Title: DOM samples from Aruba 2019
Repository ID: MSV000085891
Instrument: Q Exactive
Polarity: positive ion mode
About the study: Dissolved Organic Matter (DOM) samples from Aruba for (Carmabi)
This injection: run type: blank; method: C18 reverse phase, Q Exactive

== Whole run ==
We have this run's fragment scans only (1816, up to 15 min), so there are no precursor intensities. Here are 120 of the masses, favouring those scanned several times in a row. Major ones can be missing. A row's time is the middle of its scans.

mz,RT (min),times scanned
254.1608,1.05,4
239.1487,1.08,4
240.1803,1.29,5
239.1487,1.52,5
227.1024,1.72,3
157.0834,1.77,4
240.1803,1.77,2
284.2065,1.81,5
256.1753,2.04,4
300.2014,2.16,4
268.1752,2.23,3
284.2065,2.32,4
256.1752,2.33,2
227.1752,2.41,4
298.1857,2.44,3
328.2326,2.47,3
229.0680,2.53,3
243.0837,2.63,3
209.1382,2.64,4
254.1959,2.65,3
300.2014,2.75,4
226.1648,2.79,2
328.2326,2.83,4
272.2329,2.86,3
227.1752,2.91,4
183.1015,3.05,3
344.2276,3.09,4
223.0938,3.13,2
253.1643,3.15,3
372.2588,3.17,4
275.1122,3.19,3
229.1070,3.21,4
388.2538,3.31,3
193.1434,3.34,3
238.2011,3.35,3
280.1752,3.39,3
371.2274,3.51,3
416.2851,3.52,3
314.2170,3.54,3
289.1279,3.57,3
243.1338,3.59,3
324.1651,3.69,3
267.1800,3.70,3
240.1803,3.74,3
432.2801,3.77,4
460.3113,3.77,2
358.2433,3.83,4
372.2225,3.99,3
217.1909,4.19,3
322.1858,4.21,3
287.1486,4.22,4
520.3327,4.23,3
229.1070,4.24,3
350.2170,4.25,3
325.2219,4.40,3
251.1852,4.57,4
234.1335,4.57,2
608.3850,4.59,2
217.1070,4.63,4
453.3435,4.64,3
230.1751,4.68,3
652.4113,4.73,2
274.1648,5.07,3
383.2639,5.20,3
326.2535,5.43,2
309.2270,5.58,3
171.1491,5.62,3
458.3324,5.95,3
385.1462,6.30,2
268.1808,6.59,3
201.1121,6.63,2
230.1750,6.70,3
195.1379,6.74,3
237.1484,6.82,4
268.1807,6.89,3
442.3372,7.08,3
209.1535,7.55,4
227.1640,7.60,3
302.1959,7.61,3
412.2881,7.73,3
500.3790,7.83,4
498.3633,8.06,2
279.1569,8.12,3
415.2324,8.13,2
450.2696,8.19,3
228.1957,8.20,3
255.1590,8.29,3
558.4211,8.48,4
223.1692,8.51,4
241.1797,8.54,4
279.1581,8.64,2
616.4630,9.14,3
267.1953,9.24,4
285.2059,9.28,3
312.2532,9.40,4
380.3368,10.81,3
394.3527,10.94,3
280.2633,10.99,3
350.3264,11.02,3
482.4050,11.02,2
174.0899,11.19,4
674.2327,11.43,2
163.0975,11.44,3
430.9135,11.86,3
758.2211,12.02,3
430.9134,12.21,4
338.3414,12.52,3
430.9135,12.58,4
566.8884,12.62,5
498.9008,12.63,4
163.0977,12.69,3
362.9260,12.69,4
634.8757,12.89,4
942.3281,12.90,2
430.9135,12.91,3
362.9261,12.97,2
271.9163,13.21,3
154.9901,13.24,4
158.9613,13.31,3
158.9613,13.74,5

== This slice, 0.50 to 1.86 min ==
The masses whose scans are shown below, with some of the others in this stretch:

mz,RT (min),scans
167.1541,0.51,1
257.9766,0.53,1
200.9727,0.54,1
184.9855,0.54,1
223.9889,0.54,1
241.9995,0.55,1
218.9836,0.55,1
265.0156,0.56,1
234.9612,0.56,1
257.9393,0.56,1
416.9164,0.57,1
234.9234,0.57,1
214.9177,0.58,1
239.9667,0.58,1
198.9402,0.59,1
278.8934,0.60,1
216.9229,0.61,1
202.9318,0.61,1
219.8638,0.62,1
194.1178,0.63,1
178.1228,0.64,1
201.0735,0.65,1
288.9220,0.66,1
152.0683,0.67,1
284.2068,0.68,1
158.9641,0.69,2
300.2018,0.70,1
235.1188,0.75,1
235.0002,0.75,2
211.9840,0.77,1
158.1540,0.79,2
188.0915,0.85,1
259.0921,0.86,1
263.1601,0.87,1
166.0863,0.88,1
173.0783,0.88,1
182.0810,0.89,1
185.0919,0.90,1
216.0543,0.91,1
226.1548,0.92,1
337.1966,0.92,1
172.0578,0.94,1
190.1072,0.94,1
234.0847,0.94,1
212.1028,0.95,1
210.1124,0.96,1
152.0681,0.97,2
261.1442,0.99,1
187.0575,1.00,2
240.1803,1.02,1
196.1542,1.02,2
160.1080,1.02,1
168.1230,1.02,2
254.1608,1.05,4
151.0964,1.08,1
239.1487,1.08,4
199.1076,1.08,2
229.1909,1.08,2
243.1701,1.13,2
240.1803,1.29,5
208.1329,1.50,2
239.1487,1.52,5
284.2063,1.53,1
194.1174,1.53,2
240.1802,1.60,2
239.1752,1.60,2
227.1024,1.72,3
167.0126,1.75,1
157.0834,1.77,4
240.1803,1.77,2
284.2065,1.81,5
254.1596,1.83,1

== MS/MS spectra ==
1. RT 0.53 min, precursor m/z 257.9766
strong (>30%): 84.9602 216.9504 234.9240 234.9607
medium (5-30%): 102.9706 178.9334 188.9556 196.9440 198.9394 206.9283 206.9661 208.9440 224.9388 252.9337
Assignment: Reads as inorganic or metal-containing ion. (p = 0.80)

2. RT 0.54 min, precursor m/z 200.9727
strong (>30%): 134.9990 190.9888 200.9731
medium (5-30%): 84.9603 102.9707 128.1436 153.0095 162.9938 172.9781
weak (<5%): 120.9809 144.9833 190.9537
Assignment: Likely calcium adduct ion: CaC8H3NO3+. (p = 0.93)

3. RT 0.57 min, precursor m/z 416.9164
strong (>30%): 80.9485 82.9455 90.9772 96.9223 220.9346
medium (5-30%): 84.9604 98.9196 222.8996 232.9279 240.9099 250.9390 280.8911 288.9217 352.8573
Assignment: Reads as inorganic or metal-containing ion. (p = 0.80)

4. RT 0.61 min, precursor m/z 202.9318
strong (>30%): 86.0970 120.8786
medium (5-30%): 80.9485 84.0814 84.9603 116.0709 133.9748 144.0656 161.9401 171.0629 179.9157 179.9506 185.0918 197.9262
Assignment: No confident match or formula.

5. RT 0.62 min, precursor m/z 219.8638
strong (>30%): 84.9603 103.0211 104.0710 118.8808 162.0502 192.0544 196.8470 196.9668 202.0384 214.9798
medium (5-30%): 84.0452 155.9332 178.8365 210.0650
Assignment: Unknown.

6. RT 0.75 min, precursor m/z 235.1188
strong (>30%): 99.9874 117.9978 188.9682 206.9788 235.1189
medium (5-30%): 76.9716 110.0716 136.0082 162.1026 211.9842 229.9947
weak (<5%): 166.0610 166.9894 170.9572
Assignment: Ion formula C11H15N4O2+; adduct and structure open. This scan alone may not settle the call. Much of the strong signal is not assigned to this ion.

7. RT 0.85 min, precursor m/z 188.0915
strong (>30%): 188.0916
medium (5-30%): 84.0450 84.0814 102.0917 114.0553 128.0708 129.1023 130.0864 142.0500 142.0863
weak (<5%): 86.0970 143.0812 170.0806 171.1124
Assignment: Likely formula C8H13NO4 ([M+H]+, ion C8H14NO4+). (p = 0.75).
Peak formulas, by exact mass: 188.0916 C8H14NO4+ (precursor) | 170.0806 C8H12NO3+ | 142.0863 C7H12NO2+ | 142.0500 C6H8NO3+ | 130.0864 C6H12NO2+ | 128.0708 C6H10NO2+ | 114.0553 C5H8NO2+ | 102.0917 C5H12NO+ | 86.0970 C5H12N+ | 84.0814 C5H10N+ | 84.0450 C4H6NO+

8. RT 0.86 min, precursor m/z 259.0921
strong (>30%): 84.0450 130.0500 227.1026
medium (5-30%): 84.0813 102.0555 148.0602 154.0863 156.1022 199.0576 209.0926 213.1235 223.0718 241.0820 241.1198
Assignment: Formula C10H14N2O6 ([M+H]+), rings plus double bonds: 5. No structure assigned.
Peak formulas, by exact mass: 241.0820 C10H13N2O5+ | 223.0718 C10H11N2O4+ | 156.1022 C8H14NO2+ | 154.0863 C8H12NO2+ | 148.0602 C5H10NO4+ | 130.0500 C5H8NO3+ | 102.0555 C4H8NO2+ | 84.0813 C5H10N+ | 84.0450 C4H6NO+

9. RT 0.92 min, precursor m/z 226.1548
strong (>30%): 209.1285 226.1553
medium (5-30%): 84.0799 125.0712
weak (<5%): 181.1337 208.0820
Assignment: Likely formula C11H19N3O2 ([M+H]+, ion C11H20N3O2+). (p = 0.97). Class: Carboxylic acids and derivatives.
Peak formulas, by exact mass: 226.1553 C11H20N3O2+ (precursor) | 209.1285 C11H17N2O2+ | 181.1337 C10H17N2O+ | 125.0712 C6H9N2O+
Ranked candidates for C11H19N3O2 [M+H]+: 0.40 NCCCCC1NC(=O)C2CCCN2C1=O | 0.60 not listed

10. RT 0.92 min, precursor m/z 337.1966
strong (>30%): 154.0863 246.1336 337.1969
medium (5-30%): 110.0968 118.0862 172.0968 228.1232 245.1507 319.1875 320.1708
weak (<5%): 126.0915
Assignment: C14H29N2O7+ fits the precursor's mass; [M+H]+ of C14H28N2O7. Structure not assigned.
Peak formulas, by exact mass: 337.1969 C14H29N2O7+ (precursor) | 320.1708 C14H26NO7+ | 319.1875 C14H27N2O6+ | 246.1336 C11H20NO5+ | 245.1507 C11H21N2O4+ | 228.1232 C11H18NO4+ | 172.0968 C8H14NO3+ | 154.0863 C8H12NO2+ | 118.0862 C5H12NO2+ | 110.0968 C7H12N+

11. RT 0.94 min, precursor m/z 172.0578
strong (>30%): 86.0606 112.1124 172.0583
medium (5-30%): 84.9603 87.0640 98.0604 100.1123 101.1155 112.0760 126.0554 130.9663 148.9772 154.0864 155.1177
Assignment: Small ions: 86.0606 C4H8NO+.

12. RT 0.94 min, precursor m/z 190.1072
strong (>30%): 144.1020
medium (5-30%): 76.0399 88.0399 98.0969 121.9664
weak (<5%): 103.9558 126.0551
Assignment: Ion formula C8H16NO4+; adduct and structure open. (p = 1.00).
Peak formulas, by exact mass: 144.1020 C7H14NO2+ | 126.0551 C6H8NO2+ | 98.0969 C6H12N+ | 88.0399 C3H6NO2+ | 76.0399 C2H6NO2+

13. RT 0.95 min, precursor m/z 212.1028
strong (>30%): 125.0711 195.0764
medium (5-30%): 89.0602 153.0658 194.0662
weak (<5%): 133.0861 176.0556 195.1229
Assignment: Likely formula C9H13N3O3 ([M+H]+, ion C9H14N3O3+). (p = 0.91). Class: Carboxylic acids and derivatives.
Peak formulas, by exact mass: 195.0764 C9H11N2O3+ | 153.0658 C7H9N2O2+ | 125.0711 C6H9N2O+ | 89.0602 C4H9O2+
Ranked candidates for C9H13N3O3 [M+H]+: 0.21 NC(=O)CC1NC(=O)C2CCCN2C1=O (in silico) | 0.79 not listed

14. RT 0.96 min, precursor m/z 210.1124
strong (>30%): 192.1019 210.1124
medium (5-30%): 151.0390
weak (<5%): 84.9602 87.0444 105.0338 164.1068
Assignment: Ion formula C11H16NO3+; adduct and structure open. (p = 1.00).
Peak formulas, by exact mass: 210.1124 C11H16NO3+ (precursor) | 192.1019 C11H14NO2+ | 151.0390 C8H7O3+ | 105.0338 C7H5O+ | 87.0444 C4H7O2+

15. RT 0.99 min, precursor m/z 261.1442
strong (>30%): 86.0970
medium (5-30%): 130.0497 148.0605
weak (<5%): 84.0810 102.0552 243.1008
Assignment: Putatively Leu-Glu (C11H20N2O5, [M+H]+): CC(C)CC(N)C(=O)NC(CCC(=O)O)C(=O)O Could also be Isoleucylglutamate (CCC(C)C(N)C(=O)NC(CCC(=O)O)C(=O)O).
Peak formulas, by exact mass: 148.0605 C5H10NO4+ | 130.0497 C5H8NO3+ | 102.0552 C4H8NO2+ | 86.0970 C5H12N+ | 84.0810 C5H10N+

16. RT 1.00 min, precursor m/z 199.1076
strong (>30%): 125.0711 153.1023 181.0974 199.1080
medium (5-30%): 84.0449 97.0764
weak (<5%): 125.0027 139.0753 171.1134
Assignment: Ion formula C9H15N2O3+; adduct and structure open. (p = 1.00).
Peak formulas, by exact mass: 199.1080 C9H15N2O3+ (precursor) | 181.0974 C9H13N2O2+ | 171.1134 C8H15N2O2+ | 153.1023 C8H13N2O+ | 125.0711 C6H9N2O+ | 97.0764 C5H9N2+ | 84.0449 C4H6NO+

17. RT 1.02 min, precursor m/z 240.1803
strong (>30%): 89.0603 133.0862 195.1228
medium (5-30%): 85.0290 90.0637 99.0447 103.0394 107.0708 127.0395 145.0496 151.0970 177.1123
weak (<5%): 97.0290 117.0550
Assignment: Likely formula C10H22O5 ([M+NH4]+, ion C10H26NO5+). (p = 0.91). Class: Organooxygen compounds.
Peak formulas, by exact mass: 195.1228 C8H19O5+ | 177.1123 C8H17O4+ | 151.0970 C6H15O4+ | 117.0550 C5H9O3+ | 107.0708 C4H11O3+ | 103.0394 C4H7O3+ | 99.0447 C5H7O2+ | 97.0290 C5H5O2+ | 89.0603 C4H9O2+ | 85.0290 C4H5O2+
Ranked candidates for C10H22O5 [M+NH4]+: 0.43 3,6,9,12-Tetraoxatetradecan-1-ol, CCOCCOCCOCCOCCO | 0.57 not listed

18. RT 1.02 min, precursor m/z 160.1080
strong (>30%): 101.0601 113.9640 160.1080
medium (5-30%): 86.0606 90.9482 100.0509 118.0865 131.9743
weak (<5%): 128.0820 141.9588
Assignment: Likely formula C6H13N3O2 ([M+H]+, ion C6H14N3O2+). (p = 0.98).
Peak formulas, by exact mass: 160.1080 C6H14N3O2+ (precursor) | 128.0820 C5H10N3O+ | 118.0865 C5H12NO2+ | 101.0601 C5H9O2+ | 100.0509 C3H6N3O+ | 86.0606 C4H8NO+
Ranked candidates for C6H13N3O2 [M+H]+: 0.37 Guanidinobutyric acid methyl ester, COC(=O)CCCNC(=N)N | 0.07 delta-guanidinovaleric acid, N=C(N)NCCCCC(=O)O | 0.56 not listed

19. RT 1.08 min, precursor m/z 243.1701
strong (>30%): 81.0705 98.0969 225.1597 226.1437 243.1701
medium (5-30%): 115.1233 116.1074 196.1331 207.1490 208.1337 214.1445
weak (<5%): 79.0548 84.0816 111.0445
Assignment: Ion formula C12H23N2O3+; adduct and structure open. (p = 0.99).
Peak formulas, by exact mass: 243.1701 C12H23N2O3+ (precursor) | 226.1437 C12H20NO3+ | 225.1597 C12H21N2O2+ | 214.1445 C11H20NO3+ | 208.1337 C12H18NO2+ | 207.1490 C12H19N2O+ | 196.1331 C11H18NO2+ | 116.1074 C6H14NO+ | 115.1233 C6H15N2+ | 111.0445 C6H7O2+ | 98.0969 C6H12N+ | 84.0816 C5H10N+ | 81.0705 C6H9+ | 79.0548 C6H7+

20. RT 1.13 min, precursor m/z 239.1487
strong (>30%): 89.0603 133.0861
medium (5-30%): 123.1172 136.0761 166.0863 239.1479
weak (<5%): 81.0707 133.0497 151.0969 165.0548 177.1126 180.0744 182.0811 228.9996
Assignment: [M+H]+ of C10H22O6; best candidate, uncertain: pentaethylene glycol, OCCOCCOCCOCCOCCO. (p = 0.52).
Peak formulas, by exact mass: 239.1479 C10H23O6+ (precursor) | 133.0861 C6H13O3+ | 123.1172 C9H15+ | 89.0603 C4H9O2+
Ranked candidates for C10H22O6 [M+H]+: 0.52 pentaethylene glycol, OCCOCCOCCOCCOCCO | 0.48 not listed

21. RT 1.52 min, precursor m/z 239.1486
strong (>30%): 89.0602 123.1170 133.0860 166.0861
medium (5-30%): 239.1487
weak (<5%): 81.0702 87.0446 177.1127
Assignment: Ion formula C10H23O6+; adduct and structure open. (p = 0.99). Class: Organooxygen compounds. Possibly formed in the source.
Peak formulas, by exact mass: 239.1487 C10H23O6+ (precursor) | 133.0860 C6H13O3+ | 123.1170 C9H15+ | 89.0602 C4H9O2+ | 81.0702 C6H9+

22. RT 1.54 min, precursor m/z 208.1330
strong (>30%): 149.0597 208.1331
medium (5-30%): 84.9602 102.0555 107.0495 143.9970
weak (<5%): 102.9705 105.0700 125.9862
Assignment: Ion formula C12H18NO2+; adduct and structure open. (p = 1.00).
Peak formulas, by exact mass: 208.1331 C12H18NO2+ (precursor) | 149.0597 C9H9O2+ | 107.0495 C7H7O+ | 102.0555 C4H8NO2+

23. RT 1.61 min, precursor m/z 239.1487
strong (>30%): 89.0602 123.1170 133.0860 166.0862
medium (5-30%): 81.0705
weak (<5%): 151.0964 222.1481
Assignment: Ion formula C10H23O6+; adduct and structure open. Possibly formed in the source. (p = 1.00).
Peak formulas, by exact mass: 133.0860 C6H13O3+ | 123.1170 C9H15+ | 89.0602 C4H9O2+ | 81.0705 C6H9+

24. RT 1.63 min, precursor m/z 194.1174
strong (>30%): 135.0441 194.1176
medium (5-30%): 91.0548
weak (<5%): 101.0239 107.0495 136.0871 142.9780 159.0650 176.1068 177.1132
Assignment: Ion formula C11H16NO2+; adduct and structure open. (p = 1.00).
Peak formulas, by exact mass: 194.1176 C11H16NO2+ (precursor) | 176.1068 C11H14NO+ | 135.0441 C8H7O2+ | 107.0495 C7H7O+ | 91.0548 C7H7+
Ranked candidates for C11H16NO2 [M]+: 0.06 benzyl-(carboxymethyl)-dimethylazanium, C[N+](C)(CC(=O)O)Cc1ccccc1 | 0.04 (4-carboxyphenyl)methyl-trimethylazanium, C[N+](C)(C)Cc1ccc(C(=O)O)cc1 | 0.90 not listed

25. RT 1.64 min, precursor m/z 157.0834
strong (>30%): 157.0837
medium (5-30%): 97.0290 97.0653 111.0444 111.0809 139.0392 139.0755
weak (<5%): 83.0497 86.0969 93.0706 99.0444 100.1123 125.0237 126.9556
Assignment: Small ions: 111.0444 C6H7O2+, 99.0444 C5H7O2+, 97.0290 C5H5O2+, 83.0497 C5H7O+.

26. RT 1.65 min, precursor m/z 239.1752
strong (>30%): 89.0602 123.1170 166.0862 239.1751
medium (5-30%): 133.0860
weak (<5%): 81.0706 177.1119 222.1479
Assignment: Likely formula C13H22N2O2 ([M+H]+, ion C13H23N2O2+). (p = 0.78).
Peak formulas, by exact mass: 239.1751 C13H23N2O2+ (precursor) | 166.0862 C9H12NO2+ | 123.1170 C9H15+ | 81.0706 C6H9+
Ranked candidates for C13H22N2O2 [M+H]+: 0.43 1-(2,2,6,6-tetramethylpiperidin-4-yl)pyrrolidine-2,5-dione, CC1(C)CC(N2C(=O)CCC2=O)CC(C)(C)N1 | 0.21 1-(2,2,6,6-tetramethylpiperidin-4-yl)pyrrolidine-2,4-dione, CC1(C)CC(N2CC(=O)CC2=O)CC(C)(C)N1 | 0.10 3-(2,2,6,6-tetramethylpiperidin-4-yl)pyrrolidine-2,5-dione, CC1(C)CC(C2CC(=O)NC2=O)CC(C)(C)N1 | 0.26 not listed

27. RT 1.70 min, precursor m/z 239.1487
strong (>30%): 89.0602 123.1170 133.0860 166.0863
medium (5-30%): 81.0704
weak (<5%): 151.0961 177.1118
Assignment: Ion formula C10H23O6+; adduct and structure open. Possibly formed in the source. (p = 0.99).
Peak formulas, by exact mass: 133.0860 C6H13O3+ | 123.1170 C9H15+ | 89.0602 C4H9O2+ | 81.0704 C6H9+

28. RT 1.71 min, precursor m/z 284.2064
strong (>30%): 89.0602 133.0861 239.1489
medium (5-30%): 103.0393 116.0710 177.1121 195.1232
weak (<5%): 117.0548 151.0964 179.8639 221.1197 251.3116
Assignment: [M+NH4]+ of C12H26O6; best candidate, uncertain: 3,6,9,12,15-Pentaoxaheptadecan-1-ol, CCOCCOCCOCCOCCOCCO. (p = 0.54).
Peak formulas, by exact mass: 239.1489 C10H23O6+ | 195.1232 C8H19O5+ | 151.0964 C6H15O4+ | 133.0861 C6H13O3+ | 103.0393 C4H7O3+ | 89.0602 C4H9O2+
Ranked candidates for C12H26O6 [M+NH4]+: 0.54 3,6,9,12,15-Pentaoxaheptadecan-1-ol, CCOCCOCCOCCOCCOCCO | 0.46 not listed

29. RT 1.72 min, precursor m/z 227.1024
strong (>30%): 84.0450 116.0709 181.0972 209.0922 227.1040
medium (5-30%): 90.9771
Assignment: Tentative: PyroGlu-Pro (C10H14N2O4, [M+H]+), O=C1CCC(C(=O)N2CCCC2C(=O)O)N1, or a close isomer.
Peak formulas, by exact mass: 227.1040 C10H15N2O4+ (precursor) | 209.0922 C10H13N2O3+ | 181.0972 C9H13N2O2+ | 116.0709 C5H10NO2+ | 84.0450 C4H6NO+

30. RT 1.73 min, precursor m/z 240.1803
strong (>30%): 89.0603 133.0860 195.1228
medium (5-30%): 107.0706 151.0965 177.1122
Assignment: [M+NH4]+ of C10H22O5; best candidate, uncertain: 3,6,9,12-Tetraoxatetradecan-1-ol, CCOCCOCCOCCOCCO. (p = 0.63). Class: Organooxygen compounds.
Peak formulas, by exact mass: 195.1228 C8H19O5+ | 177.1122 C8H17O4+ | 151.0965 C6H15O4+ | 107.0706 C4H11O3+ | 89.0603 C4H9O2+
Ranked candidates for C10H22O5 [M+NH4]+: 0.63 3,6,9,12-Tetraoxatetradecan-1-ol, CCOCCOCCOCCOCCO | 0.37 not listed

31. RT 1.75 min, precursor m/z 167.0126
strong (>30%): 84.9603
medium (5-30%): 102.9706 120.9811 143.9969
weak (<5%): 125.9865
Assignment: Reads as inorganic or metal-containing ion. (p = 0.80)

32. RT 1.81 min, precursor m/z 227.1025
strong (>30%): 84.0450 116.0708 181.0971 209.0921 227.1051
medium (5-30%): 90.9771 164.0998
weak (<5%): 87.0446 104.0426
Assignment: Tentatively PyroGlu-Pro, O=C1CCC(C(=O)N2CCCC2C(=O)O)N1 or a related isomer (C10H14N2O4, [M+H]+). (p = 0.53). Class: Carboxylic acids and derivatives.
Peak formulas, by exact mass: 227.1051 C10H15N2O4+ (precursor) | 209.0921 C10H13N2O3+ | 181.0971 C9H13N2O2+ | 116.0708 C5H10NO2+ | 84.0450 C4H6NO+

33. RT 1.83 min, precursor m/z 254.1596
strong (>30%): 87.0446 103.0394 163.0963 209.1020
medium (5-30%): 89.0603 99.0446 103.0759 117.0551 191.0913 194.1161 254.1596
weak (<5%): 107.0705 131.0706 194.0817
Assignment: Ion formula C10H24NO6+; adduct and structure open. (p = 0.98).
Peak formulas, by exact mass: 254.1596 C10H24NO6+ (precursor) | 209.1020 C8H17O6+ | 191.0913 C8H15O5+ | 163.0963 C7H15O4+ | 131.0706 C6H11O3+ | 117.0551 C5H9O3+ | 107.0705 C4H11O3+ | 103.0759 C5H11O2+ | 103.0394 C4H7O3+ | 99.0446 C5H7O2+ | 89.0603 C4H9O2+ | 87.0446 C4H7O2+

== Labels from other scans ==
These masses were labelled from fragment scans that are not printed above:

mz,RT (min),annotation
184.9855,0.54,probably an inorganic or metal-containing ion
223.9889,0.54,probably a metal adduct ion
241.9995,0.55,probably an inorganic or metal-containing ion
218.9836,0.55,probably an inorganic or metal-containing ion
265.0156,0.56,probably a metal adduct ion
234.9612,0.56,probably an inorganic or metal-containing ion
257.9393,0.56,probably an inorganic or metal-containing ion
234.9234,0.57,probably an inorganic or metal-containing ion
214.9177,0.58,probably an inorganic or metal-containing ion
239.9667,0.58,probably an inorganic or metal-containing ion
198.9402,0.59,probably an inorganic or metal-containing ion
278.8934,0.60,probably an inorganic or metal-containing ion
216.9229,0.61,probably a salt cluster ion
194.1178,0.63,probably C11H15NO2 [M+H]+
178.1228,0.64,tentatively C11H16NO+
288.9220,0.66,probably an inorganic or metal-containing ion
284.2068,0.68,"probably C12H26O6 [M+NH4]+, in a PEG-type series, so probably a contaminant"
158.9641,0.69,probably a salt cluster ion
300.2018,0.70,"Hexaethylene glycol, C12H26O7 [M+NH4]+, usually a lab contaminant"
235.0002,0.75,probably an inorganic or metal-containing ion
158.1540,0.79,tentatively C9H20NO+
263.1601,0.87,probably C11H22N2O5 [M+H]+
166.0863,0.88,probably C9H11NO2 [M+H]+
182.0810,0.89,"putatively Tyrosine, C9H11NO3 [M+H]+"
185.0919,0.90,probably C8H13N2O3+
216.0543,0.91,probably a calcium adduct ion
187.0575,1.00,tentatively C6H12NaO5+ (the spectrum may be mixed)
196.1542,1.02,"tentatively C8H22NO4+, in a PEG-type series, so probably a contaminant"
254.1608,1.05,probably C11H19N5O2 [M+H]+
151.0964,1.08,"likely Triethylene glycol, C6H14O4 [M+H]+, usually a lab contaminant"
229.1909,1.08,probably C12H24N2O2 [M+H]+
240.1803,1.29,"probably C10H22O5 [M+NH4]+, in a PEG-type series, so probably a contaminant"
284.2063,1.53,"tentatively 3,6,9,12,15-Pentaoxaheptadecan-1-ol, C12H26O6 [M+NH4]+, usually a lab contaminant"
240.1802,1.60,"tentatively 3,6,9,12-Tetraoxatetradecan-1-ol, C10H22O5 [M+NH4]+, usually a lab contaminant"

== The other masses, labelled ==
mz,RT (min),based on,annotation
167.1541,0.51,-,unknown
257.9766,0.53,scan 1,probably an inorganic or metal-containing ion
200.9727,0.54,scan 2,probably a calcium adduct ion
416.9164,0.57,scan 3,probably an inorganic or metal-containing ion
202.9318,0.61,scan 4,unknown
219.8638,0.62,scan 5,unknown
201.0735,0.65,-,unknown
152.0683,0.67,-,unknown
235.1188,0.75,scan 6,probably C11H15N4O2+ (the spectrum may be mixed)
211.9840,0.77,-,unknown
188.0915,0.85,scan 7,probably C8H13NO4 [M+H]+
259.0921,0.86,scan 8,probably C10H14N2O6 [M+H]+
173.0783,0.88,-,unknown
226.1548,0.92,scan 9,probably C11H19N3O2 [M+H]+
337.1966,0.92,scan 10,probably C14H28N2O7 [M+H]+
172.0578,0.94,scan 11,unknown
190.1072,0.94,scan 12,C8H16NO4+
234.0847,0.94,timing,probably [M+Na]+ of the molecule that gives 212.1028 (C9H13N3O3)
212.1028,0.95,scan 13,probably C9H13N3O3 [M+H]+
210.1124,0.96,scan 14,C11H16NO3+
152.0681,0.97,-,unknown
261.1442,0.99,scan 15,"putatively Leu-Glu or an isomer, C11H20N2O5 [M+H]+"
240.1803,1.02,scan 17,"probably C10H22O5 [M+NH4]+, in a PEG-type series, so probably a contaminant"
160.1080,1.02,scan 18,probably C6H13N3O2 [M+H]+
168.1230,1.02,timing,"probably [M+NH4]+ of the molecule that gives 151.0964 (likely Triethylene glycol), usually a lab contaminant"
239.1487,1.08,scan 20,"tentatively pentaethylene glycol, C10H22O6 [M+H]+, usually a lab contaminant"
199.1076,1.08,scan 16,C9H15N2O3+
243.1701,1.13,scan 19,C12H23N2O3+
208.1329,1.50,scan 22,C12H18NO2+
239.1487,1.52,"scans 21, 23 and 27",C10H23O6+
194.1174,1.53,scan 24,C11H16NO2+
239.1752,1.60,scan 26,probably C13H22N2O2 [M+H]+
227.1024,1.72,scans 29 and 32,"tentatively PyroGlu-Pro or an isomer, C10H14N2O4 [M+H]+"
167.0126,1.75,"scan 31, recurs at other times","probably an inorganic or metal-containing ion (perhaps background, or a peak's tail)"
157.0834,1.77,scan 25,unknown
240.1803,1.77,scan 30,"tentatively 3,6,9,12-Tetraoxatetradecan-1-ol, C10H22O5 [M+NH4]+, usually a lab contaminant"
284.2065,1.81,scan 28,"tentatively 3,6,9,12,15-Pentaoxaheptadecan-1-ol, C12H26O6 [M+NH4]+, usually a lab contaminant"
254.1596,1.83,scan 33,C10H24NO6+

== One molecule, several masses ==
- At 0.95 min, 2 masses probably come from one molecule, C9H13N3O3: 212.1028 [M+H]+ and 234.0847 [M+Na]+.
- At 1.08 min, 2 masses probably come from one molecule, likely Triethylene glycol (C6H14O4), usually a lab contaminant: 151.0964 [M+H]+ and 168.1230 [M+NH4]+.